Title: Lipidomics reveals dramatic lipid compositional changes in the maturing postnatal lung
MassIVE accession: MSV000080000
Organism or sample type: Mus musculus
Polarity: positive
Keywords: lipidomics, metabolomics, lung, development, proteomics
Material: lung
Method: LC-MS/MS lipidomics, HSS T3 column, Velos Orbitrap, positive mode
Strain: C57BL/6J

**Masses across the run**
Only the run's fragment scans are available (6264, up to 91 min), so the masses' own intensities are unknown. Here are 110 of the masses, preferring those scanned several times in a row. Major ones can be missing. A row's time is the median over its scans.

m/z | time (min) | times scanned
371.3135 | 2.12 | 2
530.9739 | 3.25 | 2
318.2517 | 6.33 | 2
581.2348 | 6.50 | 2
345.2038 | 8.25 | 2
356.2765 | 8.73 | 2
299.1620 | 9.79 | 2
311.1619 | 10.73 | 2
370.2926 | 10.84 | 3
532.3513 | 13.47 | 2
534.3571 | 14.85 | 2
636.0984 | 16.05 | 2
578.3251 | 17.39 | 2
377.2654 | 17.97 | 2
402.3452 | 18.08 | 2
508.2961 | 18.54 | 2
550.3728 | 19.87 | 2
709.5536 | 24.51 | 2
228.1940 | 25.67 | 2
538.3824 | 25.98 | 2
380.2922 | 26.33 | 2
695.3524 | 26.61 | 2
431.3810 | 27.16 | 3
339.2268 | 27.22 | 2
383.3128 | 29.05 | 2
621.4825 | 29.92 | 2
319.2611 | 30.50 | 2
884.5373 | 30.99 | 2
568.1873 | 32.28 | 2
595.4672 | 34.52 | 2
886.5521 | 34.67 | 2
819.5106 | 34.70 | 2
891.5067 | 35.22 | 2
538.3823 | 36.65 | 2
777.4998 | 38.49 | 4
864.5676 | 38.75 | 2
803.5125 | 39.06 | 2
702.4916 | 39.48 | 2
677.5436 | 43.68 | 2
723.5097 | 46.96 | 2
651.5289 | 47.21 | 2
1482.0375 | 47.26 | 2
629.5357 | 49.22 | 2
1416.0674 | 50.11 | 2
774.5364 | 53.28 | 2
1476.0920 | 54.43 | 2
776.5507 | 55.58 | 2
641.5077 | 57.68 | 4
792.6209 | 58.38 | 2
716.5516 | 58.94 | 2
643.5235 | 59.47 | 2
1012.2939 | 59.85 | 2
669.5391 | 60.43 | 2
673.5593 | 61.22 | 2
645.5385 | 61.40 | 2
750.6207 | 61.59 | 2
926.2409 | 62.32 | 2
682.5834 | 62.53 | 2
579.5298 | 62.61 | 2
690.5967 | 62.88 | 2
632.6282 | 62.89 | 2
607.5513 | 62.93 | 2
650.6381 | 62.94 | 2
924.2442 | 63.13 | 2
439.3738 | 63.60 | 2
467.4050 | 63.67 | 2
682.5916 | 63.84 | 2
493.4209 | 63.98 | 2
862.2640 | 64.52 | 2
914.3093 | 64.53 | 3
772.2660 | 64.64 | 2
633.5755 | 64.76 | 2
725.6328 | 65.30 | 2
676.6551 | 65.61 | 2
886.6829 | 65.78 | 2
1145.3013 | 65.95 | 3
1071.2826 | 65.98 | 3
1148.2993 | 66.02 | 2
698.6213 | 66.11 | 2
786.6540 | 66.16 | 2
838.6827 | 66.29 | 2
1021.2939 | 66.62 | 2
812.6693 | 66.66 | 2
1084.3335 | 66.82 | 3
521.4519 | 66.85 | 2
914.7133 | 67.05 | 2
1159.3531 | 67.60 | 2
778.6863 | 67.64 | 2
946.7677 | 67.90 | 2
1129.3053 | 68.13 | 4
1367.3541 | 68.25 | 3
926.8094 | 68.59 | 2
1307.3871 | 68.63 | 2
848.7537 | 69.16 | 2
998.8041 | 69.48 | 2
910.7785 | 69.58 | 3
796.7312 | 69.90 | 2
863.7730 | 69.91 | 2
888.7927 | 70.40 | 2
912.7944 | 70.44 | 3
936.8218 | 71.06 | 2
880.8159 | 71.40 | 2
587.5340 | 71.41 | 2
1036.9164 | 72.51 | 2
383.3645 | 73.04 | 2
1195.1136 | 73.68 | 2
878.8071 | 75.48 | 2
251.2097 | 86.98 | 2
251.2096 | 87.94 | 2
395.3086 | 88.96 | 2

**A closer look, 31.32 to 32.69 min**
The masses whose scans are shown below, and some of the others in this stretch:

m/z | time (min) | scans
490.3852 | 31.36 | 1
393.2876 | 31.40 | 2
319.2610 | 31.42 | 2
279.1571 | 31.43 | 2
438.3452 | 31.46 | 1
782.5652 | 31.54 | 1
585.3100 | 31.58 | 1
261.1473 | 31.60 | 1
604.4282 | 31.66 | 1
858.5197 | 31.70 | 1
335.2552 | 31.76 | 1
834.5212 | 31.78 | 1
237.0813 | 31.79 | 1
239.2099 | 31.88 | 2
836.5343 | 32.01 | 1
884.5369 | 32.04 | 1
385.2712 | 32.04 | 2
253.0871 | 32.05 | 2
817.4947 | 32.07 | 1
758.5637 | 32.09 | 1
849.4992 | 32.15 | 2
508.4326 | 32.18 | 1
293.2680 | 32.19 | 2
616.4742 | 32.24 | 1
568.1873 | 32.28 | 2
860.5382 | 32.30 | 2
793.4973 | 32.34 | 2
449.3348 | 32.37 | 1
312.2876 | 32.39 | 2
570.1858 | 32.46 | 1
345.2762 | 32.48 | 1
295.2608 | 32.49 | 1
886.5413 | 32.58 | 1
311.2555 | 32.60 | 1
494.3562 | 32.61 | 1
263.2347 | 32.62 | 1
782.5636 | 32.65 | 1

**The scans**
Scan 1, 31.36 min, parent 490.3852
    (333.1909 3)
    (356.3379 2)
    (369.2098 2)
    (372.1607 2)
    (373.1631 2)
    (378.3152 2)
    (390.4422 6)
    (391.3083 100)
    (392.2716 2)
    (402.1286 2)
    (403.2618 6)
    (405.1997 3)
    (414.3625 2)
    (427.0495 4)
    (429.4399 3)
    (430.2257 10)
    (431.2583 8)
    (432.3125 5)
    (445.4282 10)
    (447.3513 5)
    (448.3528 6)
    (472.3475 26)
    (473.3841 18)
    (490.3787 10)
Best ion formula, uncertain: C30H52NO4+. This scan alone may not settle the call.

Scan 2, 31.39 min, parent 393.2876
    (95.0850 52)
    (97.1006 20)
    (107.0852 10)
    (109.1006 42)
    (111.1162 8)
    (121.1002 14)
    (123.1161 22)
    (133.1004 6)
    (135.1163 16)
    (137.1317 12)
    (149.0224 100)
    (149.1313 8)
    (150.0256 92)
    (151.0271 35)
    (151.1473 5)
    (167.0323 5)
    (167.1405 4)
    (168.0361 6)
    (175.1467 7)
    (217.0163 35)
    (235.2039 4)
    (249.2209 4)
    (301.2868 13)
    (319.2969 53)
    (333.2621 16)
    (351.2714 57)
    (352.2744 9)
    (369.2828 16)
Fragments with one fitting formula: 149.1313 C11H17+, 137.1317 C10H17+, 135.1163 C10H15+, 133.1004 C10H13+, 123.1161 C9H15+, 121.1002 C9H13+, 111.1162 C8H15+, 109.1006 C8H13+, 107.0852 C8H11+, 97.1006 C7H13+, 95.0850 C7H11+. No confident formula. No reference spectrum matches.

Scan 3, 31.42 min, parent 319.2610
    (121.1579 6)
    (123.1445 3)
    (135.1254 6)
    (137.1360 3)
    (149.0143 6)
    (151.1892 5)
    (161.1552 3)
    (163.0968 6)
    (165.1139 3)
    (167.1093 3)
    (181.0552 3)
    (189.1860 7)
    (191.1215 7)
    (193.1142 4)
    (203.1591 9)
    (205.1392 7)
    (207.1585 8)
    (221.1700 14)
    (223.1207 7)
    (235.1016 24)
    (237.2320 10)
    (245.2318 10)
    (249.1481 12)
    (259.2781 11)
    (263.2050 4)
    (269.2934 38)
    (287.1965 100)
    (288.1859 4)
The ion is C21H35O2+. This scan alone may not settle the call. Much of the strong signal is not assigned to this ion.

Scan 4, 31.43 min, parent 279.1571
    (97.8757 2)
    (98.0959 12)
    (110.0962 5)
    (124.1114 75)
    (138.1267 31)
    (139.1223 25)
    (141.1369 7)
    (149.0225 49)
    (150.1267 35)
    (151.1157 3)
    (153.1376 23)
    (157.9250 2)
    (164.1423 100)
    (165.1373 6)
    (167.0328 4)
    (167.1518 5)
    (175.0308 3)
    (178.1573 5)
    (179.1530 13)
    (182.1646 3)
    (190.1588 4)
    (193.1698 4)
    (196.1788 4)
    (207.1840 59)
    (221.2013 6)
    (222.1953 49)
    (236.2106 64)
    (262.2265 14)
Best ion formula, uncertain: C16H23O4+. Much of the strong signal is not assigned to this ion.

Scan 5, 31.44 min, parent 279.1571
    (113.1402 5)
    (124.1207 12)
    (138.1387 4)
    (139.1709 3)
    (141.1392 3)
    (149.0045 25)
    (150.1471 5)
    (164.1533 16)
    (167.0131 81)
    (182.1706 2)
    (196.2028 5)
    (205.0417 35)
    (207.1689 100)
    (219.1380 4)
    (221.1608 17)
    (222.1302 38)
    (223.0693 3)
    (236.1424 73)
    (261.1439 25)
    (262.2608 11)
Best ion formula, uncertain: C16H23O4+. This scan alone may not settle the call. Much of the strong signal is not assigned to this ion.

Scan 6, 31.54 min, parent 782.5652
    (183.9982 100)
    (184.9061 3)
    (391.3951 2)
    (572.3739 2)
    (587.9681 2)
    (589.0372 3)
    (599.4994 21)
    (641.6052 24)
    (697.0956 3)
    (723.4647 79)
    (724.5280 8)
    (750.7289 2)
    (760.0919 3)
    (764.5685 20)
Best ion formula, uncertain: C44H81NO8P+. This scan alone may not settle the call. Much of the strong signal is not assigned to this ion.

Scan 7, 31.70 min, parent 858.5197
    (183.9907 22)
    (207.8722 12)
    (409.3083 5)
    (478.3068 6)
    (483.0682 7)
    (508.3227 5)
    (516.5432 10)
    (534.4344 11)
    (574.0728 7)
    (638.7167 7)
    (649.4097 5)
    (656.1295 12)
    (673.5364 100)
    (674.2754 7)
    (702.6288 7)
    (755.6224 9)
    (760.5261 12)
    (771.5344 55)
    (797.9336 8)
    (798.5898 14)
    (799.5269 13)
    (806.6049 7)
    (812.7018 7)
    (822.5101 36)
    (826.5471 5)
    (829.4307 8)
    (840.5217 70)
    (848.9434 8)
Best ion formula, uncertain: C46H78NNaO10P+. Another ion of the same compound would help confirm this.

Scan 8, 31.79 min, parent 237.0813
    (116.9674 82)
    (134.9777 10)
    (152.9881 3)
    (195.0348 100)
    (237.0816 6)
Reads as inorganic or metal-containing ion.

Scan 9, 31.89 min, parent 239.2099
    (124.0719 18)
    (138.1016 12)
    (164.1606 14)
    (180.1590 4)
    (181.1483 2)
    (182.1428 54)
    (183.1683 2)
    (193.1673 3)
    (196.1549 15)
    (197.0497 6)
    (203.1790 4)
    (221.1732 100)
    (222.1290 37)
The ion is C14H27N2O+. This scan alone may not settle the call. Much of the strong signal is not assigned to this ion.

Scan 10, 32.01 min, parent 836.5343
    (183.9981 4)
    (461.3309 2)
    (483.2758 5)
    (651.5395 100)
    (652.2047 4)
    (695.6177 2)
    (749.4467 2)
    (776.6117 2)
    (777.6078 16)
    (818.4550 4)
Best ion formula, uncertain: C46H79NO10P+. This scan alone may not settle the call.
Chance of each structure for C46H78NO10P [M+H]+:
  CCCc1oc(CCCCCCCCC(=O)OCC(COP(=O)([O-])OCC[N+](C)(C)C)OC(=O)CCCC=CCC=CCC=CCC=CCCCCCO)c(C)c1C: 0.06
  CCCc1oc(CCCCCCCCC(=O)OC(COC(=O)CCCC=CCC=CCC=CCC=CCCCCCO)COP(=O)([O-])OCC[N+](C)(C)C)c(C)c1C: 0.03
  other: 0.91

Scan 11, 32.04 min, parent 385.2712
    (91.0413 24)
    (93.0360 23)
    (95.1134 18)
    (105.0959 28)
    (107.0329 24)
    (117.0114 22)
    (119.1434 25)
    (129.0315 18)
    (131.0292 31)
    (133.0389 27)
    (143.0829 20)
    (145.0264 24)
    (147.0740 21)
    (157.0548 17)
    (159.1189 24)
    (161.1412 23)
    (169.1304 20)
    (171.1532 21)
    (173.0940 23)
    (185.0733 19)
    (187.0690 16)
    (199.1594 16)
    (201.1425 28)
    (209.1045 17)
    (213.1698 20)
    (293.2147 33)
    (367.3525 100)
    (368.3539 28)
The ion is C25H37O3+. This scan alone may not settle the call. Much of the strong signal is not assigned to this ion.

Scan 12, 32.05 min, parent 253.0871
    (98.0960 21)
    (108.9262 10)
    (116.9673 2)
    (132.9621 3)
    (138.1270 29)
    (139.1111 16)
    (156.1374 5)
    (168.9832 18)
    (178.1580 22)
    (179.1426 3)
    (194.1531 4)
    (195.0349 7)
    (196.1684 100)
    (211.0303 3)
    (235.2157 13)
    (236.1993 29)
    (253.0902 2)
Fragments with one fitting formula: 139.1111 C9H15O+. No confident formula. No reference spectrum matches.

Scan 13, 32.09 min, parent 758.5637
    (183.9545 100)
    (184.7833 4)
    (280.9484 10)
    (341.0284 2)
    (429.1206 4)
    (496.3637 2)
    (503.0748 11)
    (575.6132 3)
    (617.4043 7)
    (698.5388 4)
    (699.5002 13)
Best ion formula, uncertain: C42H81NO8P+. Likely class: Glycerophospholipids.

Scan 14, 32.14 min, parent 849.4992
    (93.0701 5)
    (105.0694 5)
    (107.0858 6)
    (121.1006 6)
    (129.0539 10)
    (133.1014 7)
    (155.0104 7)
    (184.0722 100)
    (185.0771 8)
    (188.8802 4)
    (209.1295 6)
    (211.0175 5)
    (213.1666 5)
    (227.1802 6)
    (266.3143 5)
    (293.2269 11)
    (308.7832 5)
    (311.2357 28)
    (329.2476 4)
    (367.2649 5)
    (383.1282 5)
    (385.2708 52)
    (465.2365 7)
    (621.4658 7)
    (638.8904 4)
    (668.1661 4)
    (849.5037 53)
Fragments with one fitting formula: 129.0539 C6H9O3+, 121.1006 C9H13+. No confident formula. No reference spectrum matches.

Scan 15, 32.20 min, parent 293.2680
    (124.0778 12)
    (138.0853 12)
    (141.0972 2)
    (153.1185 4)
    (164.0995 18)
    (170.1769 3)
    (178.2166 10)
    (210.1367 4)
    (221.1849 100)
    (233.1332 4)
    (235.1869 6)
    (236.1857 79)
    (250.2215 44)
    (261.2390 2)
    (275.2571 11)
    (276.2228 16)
The ion is C17H33N4+. This scan alone may not settle the call. Much of the strong signal is not assigned to this ion.

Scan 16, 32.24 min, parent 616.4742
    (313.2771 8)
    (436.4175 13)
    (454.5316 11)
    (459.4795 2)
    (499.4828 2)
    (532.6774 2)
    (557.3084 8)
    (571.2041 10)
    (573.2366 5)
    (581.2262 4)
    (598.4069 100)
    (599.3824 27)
Best ion formula, uncertain: C34H66NO8+. Much of the strong signal is not assigned to this ion.

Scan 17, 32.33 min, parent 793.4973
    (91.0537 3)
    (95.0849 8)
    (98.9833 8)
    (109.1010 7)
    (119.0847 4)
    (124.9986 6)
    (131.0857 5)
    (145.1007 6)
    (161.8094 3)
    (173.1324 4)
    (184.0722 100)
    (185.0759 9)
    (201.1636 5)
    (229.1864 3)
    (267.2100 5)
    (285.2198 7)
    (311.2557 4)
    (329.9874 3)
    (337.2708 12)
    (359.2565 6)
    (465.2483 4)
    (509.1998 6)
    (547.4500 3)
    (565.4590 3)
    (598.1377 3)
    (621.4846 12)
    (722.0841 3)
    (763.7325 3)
Fragments with one fitting formula: 145.1007 C11H13+, 109.1010 C8H13+, 95.0849 C7H11+. No confident formula. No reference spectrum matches.

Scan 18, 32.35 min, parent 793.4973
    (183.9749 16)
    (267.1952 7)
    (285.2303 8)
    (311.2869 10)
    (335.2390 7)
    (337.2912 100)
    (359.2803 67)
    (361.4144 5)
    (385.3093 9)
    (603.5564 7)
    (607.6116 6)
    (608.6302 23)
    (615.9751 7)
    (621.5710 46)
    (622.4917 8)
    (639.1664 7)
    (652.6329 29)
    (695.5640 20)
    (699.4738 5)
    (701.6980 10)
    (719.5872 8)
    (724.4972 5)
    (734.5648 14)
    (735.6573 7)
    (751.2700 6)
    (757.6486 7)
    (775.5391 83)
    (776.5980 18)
Best ion formula, uncertain: C44H74O10P+. Another ion of the same compound would help confirm this. Much of the strong signal is not assigned to this ion.

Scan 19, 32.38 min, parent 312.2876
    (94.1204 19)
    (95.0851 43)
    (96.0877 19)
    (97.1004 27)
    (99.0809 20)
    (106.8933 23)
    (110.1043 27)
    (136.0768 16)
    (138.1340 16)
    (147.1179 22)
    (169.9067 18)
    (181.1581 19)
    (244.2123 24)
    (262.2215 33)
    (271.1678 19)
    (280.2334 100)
Best ion formula, uncertain: C19H38NO2+.

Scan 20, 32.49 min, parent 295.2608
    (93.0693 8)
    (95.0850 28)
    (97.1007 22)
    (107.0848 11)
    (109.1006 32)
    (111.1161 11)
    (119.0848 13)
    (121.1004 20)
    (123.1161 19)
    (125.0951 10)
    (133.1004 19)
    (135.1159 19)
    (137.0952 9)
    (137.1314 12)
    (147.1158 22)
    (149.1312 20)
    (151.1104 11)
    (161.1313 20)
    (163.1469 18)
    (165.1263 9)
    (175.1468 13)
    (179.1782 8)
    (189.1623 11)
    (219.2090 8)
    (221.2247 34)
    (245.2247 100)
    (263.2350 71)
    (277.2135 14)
The ion is C19H35O2+. Likely class: Fatty Acyls.
Peak formulas, by exact mass:
  93.0693: C7H9+
  95.0850: C7H11+
  97.1007: C7H13+
  107.0848: C8H11+
  109.1006: C8H13+
  111.1161: C8H15+
  119.0848: C9H11+
  121.1004: C9H13+
  123.1161: C9H15+
  125.0951: C8H13O+
  133.1004: C10H13+
  135.1159: C10H15+
  137.0952: C9H13O+
  137.1314: C10H17+
  147.1158: C11H15+
  149.1312: C11H17+
  151.1104: C10H15O+
  161.1313: C12H17+
  163.1469: C12H19+
  165.1263: C11H17O+
  179.1782: C13H23+
  219.2090: C16H27+ loss of C3H8O2
  221.2247: C16H29+ loss of C3H6O2
  245.2247: C18H29+
  263.2350: C18H31O+ loss of CH4O

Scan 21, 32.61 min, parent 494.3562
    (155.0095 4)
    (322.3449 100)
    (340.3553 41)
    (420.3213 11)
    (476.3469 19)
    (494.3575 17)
Lipid LPE O-20:1 (C25H52NO6P, [M+H]+), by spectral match. The chain is known only by its carbons and double bonds. Belongs to ether lysophosphatidylethanolamine.
Peak formulas, by exact mass:
  155.0095: C3H8O5P+
  322.3449: C22H44N+
  476.3469: C25H51NO5P+ loss of H2O
  494.3575: precursor

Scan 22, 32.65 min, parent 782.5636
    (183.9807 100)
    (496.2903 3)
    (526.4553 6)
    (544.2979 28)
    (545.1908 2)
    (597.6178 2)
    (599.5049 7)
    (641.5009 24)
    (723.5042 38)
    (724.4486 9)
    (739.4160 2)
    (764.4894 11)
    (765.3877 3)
Best ion formula, uncertain: C44H81NO8P+.

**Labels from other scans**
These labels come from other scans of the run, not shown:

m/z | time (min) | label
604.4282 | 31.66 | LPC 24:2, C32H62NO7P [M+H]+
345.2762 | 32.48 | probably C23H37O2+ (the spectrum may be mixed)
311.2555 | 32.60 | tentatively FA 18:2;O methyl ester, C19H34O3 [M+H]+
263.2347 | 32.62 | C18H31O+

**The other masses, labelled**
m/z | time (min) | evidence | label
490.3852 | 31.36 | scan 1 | tentatively C30H52NO4+
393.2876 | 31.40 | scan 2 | not assigned
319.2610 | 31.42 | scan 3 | probably C21H35O2+ (the spectrum may be mixed)
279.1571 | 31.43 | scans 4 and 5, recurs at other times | tentatively C16H23O4+ (the spectrum may be mixed) (perhaps background, or a peak's tail)
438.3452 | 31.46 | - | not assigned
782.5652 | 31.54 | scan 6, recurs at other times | tentatively C44H81NO8P+ (the spectrum may be mixed) (perhaps background, or a peak's tail)
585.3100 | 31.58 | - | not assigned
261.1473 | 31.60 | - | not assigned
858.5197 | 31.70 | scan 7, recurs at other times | tentatively C46H78NNaO10P+ (perhaps background, or a peak's tail)
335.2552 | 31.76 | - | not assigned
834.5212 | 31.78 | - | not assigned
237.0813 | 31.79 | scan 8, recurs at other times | probably an inorganic or metal-containing ion (perhaps background, or a peak's tail)
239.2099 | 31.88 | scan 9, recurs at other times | probably C14H27N2O+ (the spectrum may be mixed) (perhaps background, or a peak's tail)
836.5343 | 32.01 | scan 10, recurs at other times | tentatively C46H79NO10P+ (perhaps background, or a peak's tail)
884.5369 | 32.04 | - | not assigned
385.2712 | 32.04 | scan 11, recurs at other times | probably C25H37O3+ (the spectrum may be mixed) (perhaps background, or a peak's tail)
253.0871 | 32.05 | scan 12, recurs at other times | not assigned (perhaps background, or a peak's tail)
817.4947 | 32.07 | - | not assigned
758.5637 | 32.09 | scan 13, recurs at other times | tentatively C42H81NO8P+ (perhaps background, or a peak's tail)
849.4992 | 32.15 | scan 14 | not assigned
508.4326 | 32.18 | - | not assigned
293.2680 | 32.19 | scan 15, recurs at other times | probably C17H33N4+ (the spectrum may be mixed) (perhaps background, or a peak's tail)
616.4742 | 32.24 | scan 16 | tentatively C34H66NO8+ (the spectrum may be mixed)
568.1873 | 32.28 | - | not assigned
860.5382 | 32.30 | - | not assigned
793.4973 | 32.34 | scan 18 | tentatively C44H74O10P+ (the spectrum may be mixed)
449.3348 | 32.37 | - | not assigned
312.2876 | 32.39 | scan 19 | tentatively C19H38NO2+
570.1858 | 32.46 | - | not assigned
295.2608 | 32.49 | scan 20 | C19H35O2+
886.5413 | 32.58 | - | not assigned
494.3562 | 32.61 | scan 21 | putatively LPE O-20:1, C25H52NO6P [M+H]+
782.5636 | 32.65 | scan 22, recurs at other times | tentatively C44H81NO8P+ (perhaps background, or a peak's tail)